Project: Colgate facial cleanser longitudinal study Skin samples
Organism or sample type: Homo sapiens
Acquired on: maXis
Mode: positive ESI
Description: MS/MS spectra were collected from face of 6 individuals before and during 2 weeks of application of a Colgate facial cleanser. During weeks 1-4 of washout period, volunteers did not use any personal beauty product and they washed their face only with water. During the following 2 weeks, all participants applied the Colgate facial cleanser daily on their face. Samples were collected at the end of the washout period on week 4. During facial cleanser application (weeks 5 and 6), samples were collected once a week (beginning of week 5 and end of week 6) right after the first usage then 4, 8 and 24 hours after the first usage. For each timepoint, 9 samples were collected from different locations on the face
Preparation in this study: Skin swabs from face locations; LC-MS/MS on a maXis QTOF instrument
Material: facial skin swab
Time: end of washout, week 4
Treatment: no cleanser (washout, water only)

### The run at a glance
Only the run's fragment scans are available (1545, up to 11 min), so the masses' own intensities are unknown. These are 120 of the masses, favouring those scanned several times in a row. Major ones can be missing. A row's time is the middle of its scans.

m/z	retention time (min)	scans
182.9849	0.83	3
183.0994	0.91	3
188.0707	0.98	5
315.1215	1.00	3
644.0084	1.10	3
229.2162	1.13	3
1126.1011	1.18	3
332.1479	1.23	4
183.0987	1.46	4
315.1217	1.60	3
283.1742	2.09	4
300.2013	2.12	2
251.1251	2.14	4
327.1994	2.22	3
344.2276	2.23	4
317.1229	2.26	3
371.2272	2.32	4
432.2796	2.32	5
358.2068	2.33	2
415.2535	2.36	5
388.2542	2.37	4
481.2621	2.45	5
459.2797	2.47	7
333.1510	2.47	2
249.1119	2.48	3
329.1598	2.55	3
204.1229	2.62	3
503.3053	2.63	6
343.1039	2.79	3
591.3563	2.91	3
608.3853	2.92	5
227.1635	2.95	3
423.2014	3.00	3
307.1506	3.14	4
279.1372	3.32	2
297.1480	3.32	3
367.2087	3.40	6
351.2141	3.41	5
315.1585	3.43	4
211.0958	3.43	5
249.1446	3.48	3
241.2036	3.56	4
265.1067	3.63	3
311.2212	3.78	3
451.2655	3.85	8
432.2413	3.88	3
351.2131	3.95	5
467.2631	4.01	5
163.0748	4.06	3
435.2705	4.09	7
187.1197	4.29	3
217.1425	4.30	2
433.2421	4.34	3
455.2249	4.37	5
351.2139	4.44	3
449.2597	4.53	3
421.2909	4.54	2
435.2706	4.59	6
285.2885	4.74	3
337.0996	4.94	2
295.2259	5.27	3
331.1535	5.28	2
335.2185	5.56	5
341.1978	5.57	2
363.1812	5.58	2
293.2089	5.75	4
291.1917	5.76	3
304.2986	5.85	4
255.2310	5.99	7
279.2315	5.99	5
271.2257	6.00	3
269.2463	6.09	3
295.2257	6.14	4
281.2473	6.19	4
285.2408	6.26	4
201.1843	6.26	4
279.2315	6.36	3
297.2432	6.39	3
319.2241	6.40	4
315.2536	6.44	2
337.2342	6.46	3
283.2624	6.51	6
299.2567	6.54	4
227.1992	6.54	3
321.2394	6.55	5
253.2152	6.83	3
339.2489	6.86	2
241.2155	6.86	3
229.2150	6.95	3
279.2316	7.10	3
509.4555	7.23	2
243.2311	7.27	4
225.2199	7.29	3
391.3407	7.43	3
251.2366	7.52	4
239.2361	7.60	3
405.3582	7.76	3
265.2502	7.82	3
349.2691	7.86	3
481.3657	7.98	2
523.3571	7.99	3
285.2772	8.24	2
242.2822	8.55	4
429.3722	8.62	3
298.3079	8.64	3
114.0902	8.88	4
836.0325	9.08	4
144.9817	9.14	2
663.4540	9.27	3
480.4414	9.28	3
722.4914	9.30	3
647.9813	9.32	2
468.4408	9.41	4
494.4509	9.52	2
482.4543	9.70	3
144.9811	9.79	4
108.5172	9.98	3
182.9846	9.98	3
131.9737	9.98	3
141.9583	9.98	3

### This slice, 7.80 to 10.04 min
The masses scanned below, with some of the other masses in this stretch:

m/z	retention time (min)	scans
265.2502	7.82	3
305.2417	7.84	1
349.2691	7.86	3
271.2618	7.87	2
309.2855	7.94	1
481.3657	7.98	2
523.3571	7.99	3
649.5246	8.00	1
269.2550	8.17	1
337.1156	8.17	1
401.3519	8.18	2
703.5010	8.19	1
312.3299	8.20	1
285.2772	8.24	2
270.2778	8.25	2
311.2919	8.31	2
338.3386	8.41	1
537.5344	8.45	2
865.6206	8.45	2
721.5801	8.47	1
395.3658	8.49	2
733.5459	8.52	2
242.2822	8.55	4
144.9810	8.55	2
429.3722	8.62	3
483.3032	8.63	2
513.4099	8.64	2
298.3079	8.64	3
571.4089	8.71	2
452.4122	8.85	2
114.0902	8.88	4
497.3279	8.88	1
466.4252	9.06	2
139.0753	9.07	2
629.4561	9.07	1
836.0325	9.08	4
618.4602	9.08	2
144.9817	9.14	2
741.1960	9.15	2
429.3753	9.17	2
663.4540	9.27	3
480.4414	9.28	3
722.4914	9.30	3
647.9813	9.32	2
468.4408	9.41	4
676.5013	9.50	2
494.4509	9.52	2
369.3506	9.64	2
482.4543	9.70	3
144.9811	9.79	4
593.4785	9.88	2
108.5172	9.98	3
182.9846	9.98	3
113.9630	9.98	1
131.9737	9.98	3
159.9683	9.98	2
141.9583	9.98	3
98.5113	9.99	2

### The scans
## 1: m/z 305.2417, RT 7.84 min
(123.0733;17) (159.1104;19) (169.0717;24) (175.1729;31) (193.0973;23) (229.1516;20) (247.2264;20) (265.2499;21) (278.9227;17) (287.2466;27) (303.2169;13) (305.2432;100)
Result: Ion formula C18H34NaO2+; adduct and structure open. Another ion of the same compound would help confirm this.

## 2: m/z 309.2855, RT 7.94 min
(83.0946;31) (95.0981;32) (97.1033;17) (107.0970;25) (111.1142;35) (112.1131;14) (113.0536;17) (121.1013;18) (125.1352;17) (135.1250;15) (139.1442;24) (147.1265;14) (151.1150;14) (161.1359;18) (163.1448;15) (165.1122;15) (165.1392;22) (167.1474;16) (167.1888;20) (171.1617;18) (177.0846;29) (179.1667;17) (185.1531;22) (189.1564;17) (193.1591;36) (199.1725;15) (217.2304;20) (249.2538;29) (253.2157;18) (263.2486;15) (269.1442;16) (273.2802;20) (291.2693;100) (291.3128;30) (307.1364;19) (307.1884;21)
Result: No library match. Formula: undetermined.

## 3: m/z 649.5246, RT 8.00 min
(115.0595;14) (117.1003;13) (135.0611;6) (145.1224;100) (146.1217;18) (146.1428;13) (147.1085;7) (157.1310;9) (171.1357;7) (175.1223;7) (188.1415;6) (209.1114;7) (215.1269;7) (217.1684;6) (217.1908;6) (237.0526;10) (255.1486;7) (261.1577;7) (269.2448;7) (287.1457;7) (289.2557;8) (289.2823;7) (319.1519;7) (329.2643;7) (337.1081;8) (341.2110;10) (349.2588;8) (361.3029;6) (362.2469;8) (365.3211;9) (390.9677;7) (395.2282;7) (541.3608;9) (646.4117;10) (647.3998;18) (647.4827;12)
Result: Tentative composition C36H73O9+. A better scan would help confirm this.

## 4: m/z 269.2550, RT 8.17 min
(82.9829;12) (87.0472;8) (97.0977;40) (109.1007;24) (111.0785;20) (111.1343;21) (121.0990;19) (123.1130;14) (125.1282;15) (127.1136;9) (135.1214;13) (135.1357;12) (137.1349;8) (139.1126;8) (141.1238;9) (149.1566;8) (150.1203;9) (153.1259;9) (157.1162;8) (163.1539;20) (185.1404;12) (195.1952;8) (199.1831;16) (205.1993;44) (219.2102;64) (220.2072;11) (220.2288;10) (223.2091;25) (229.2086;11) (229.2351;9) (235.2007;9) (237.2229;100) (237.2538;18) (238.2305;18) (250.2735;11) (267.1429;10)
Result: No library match. Formula: undetermined.

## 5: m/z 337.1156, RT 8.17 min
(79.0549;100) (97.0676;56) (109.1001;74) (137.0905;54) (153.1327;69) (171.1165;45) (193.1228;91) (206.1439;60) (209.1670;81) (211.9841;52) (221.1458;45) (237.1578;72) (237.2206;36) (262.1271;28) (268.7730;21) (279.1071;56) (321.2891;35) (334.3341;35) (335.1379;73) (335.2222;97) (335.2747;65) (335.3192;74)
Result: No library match. Formula: undetermined. By mass alone: 171.1165 C13H15+, 79.0549 C6H7+.

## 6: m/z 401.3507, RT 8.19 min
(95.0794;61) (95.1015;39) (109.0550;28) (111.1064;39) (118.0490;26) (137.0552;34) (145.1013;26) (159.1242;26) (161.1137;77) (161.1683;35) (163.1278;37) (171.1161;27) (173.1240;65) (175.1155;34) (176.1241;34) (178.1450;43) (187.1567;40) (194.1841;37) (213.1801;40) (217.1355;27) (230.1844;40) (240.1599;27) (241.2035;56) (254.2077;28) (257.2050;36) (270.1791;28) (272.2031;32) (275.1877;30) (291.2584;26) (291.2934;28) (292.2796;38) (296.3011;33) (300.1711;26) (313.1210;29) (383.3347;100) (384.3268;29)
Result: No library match. Formula: undetermined. By mass alone: 145.1013 C11H13+, 118.0490 C4H8NO3+.

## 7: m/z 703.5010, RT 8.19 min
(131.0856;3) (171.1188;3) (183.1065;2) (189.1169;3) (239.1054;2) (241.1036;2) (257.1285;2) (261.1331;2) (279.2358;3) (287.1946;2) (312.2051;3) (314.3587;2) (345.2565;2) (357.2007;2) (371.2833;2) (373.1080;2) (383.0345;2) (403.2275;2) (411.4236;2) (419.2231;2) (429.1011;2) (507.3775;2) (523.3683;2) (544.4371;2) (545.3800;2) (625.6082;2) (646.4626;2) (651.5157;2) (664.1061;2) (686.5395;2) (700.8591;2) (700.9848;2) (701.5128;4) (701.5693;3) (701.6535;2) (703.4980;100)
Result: Tentative composition C36H72NaO11+. Another ion of the same compound would help confirm this.

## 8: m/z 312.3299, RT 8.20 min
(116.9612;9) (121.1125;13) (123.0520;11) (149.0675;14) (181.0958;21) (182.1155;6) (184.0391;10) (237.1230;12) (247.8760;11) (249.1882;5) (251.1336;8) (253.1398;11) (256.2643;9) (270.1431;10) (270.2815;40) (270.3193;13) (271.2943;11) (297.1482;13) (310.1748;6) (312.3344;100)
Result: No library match. Formula: undetermined. Precursor loses C2H2O to 270.3193, C3H6 to 270.2815.

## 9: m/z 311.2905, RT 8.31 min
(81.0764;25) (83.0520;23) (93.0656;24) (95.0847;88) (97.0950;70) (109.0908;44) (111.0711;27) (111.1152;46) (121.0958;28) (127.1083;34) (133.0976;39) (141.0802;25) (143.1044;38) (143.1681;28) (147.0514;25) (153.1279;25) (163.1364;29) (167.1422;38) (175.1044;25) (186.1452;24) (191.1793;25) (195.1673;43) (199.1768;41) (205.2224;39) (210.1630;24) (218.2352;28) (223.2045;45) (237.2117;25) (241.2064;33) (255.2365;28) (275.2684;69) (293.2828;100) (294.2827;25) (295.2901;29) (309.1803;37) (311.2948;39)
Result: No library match. Formula: undetermined. Precursor loses 2 H2O to 275.2684.

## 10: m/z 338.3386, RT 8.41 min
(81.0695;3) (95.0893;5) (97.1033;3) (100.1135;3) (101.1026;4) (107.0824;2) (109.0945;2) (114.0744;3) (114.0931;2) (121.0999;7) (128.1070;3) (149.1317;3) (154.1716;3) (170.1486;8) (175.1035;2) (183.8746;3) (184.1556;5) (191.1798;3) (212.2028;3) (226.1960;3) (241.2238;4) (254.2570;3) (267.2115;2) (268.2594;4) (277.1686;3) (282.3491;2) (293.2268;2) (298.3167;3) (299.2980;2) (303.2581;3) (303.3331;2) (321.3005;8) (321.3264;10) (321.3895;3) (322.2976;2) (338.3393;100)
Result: Ion formula C22H44NO+; adduct and structure open. A better scan would help confirm this.

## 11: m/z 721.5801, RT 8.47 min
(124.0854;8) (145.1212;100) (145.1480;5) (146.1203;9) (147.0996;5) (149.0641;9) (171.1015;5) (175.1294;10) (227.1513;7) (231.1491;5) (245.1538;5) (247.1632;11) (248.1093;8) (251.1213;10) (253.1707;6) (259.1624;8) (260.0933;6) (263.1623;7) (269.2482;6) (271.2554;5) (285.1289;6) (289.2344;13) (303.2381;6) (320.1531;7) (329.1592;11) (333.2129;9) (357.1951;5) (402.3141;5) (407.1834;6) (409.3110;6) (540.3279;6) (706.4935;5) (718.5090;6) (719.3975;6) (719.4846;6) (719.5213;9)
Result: Tentative composition C40H81O10+. A better scan would help confirm this. Confidence 0.81.
Peak formulas, by exact mass:
329.1592 C16H25O7+
269.2482 C17H33O2+
263.1623 C16H23O3+
245.1538 C16H21O2+
171.1015 C9H15O3+
145.1212 C8H17O2+

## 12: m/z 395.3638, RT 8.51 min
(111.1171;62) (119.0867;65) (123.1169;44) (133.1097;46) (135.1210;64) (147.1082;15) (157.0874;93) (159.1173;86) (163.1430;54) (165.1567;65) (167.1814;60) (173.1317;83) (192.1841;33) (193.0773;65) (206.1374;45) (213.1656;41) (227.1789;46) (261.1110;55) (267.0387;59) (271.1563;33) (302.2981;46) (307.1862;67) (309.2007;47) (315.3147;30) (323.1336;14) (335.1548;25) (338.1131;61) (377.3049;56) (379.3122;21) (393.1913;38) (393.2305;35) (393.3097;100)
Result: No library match. Formula: undetermined. By mass alone: 163.1430 C7H19N2O2+, 159.1173 C12H15+, 123.1169 C9H15+, 119.0867 C9H11+, 111.1171 C8H15+.

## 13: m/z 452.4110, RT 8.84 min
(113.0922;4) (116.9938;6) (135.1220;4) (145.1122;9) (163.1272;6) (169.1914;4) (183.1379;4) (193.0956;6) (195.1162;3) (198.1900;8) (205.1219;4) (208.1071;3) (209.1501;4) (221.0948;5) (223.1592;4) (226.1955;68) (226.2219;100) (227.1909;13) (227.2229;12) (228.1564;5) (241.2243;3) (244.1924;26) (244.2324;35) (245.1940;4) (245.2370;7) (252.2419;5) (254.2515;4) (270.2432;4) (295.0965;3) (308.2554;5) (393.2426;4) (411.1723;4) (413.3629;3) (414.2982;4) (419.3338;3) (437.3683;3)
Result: Tentative composition C28H54NO3+. A better scan would help confirm this. Some main peaks are unassigned, so the spectrum may be mixed.

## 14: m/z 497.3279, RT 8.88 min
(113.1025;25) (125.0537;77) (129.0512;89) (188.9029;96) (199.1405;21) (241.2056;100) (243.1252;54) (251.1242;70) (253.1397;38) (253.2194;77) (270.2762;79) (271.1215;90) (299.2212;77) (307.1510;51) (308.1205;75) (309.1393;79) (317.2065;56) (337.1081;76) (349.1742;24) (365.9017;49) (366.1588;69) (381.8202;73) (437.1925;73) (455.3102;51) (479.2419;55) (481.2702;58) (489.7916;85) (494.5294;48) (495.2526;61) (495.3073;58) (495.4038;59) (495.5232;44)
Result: Tentative composition C31H45O5+. A better scan would help confirm this. Some main peaks are unassigned, so the spectrum may be mixed.

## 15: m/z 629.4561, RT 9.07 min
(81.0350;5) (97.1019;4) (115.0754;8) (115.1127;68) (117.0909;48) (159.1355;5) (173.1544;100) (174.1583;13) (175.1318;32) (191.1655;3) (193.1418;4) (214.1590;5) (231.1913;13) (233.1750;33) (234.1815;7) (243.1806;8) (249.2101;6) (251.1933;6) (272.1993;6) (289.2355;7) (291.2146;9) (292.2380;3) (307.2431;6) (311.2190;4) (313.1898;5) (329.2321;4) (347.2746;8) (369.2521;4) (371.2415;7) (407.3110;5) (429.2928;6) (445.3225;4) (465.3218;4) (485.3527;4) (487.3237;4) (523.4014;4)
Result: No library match. Formula: undetermined. By mass alone: 173.1544 C10H21O2+, 115.1127 C7H15O+.

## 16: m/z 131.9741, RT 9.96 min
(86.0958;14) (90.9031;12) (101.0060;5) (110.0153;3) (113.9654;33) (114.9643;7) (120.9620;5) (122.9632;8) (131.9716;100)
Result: Likely inorganic or metal-containing ion. Confidence 0.80.

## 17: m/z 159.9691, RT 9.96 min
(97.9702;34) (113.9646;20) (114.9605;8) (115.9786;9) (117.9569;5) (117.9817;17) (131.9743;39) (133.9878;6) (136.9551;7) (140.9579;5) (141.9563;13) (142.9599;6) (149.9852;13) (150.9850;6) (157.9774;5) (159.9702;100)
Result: Tentative composition C4H2NO4S+. A better scan would help confirm this. Confidence 0.75.
Peak formulas, by exact mass:
159.9702 C4H2NO4S+ (precursor)
131.9743 C3H2NO3S+ (CO lost)
115.9786 C3H2NO2S+ (CO2 lost)
113.9646 C3NO2S+ (CH2O2 lost)
97.9702 C3NOS+ (CH2O3 lost)

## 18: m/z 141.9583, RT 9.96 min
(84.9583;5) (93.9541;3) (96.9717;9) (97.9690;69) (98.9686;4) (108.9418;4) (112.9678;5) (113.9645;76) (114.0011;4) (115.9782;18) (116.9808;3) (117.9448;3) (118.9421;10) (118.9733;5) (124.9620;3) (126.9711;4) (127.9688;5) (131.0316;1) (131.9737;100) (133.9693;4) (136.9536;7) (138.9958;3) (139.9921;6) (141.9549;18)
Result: Likely inorganic or metal-containing ion. Confidence 0.80.

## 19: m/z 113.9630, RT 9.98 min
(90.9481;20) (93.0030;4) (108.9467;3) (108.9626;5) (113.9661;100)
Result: Likely inorganic or metal-containing ion. Confidence 0.80.

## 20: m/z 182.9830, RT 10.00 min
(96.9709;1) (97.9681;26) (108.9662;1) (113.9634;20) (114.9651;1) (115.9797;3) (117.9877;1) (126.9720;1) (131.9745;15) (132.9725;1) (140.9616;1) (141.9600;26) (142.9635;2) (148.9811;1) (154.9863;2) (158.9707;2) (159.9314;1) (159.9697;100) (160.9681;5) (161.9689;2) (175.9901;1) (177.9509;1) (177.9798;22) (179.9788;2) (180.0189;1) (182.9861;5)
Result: Likely inorganic or metal-containing ion. Confidence 0.80.

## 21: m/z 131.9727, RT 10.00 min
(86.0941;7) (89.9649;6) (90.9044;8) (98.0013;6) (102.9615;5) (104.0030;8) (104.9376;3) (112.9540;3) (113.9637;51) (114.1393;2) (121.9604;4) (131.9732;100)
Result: Reads as iron adduct ion (FeC2H6NO2+). A better scan would help confirm this. Confidence 0.93.

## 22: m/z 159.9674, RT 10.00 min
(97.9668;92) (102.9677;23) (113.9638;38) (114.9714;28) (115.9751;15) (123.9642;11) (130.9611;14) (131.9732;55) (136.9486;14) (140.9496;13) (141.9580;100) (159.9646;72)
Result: Likely inorganic or metal-containing ion. Confidence 0.80.

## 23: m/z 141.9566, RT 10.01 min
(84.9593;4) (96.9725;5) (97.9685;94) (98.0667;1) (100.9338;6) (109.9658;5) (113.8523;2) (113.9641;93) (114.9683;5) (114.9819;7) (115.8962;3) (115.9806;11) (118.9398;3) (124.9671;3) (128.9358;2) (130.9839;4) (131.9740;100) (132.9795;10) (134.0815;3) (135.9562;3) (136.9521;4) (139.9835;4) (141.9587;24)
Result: Likely inorganic or metal-containing ion. Confidence 0.80.

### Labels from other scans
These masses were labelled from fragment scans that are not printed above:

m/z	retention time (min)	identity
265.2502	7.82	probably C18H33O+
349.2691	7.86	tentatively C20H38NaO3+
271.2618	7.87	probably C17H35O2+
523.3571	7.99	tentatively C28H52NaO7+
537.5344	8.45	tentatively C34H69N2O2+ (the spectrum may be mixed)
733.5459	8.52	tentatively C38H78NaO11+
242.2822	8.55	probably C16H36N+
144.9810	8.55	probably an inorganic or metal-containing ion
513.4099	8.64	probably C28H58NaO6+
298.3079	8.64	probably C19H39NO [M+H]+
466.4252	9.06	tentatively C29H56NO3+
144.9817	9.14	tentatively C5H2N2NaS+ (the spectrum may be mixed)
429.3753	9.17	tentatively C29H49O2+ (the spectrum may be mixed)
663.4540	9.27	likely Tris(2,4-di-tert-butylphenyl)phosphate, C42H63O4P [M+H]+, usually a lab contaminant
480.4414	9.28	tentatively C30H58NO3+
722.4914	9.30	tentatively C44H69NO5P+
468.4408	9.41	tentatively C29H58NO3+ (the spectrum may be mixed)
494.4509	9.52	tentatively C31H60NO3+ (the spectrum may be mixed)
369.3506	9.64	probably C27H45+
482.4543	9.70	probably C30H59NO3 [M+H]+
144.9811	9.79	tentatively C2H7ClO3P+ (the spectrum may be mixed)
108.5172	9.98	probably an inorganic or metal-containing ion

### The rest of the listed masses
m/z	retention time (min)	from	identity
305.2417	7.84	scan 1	probably C18H34NaO2+
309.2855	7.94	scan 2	unassigned
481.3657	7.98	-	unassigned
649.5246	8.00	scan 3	tentatively C36H73O9+
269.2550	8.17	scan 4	unassigned
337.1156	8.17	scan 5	unassigned
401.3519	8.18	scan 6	unassigned
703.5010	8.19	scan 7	tentatively C36H72NaO11+
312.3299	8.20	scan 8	unassigned
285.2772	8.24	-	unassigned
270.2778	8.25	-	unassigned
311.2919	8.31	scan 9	unassigned
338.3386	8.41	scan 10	probably C22H44NO+
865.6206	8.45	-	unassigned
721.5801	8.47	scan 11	tentatively C40H81O10+
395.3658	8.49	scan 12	unassigned
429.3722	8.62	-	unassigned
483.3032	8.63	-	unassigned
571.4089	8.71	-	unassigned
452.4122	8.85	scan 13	tentatively C28H54NO3+ (the spectrum may be mixed)
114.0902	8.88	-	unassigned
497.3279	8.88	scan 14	tentatively C31H45O5+ (the spectrum may be mixed)
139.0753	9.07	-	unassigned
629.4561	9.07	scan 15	unassigned
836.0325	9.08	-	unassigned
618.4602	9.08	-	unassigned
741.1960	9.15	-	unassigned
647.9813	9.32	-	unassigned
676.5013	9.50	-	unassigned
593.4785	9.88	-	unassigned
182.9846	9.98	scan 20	probably an inorganic or metal-containing ion
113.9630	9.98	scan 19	probably an inorganic or metal-containing ion
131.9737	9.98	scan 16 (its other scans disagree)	probably an inorganic or metal-containing ion
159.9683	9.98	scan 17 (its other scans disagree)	tentatively C4H2NO4S+
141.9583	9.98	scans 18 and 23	probably an inorganic or metal-containing ion
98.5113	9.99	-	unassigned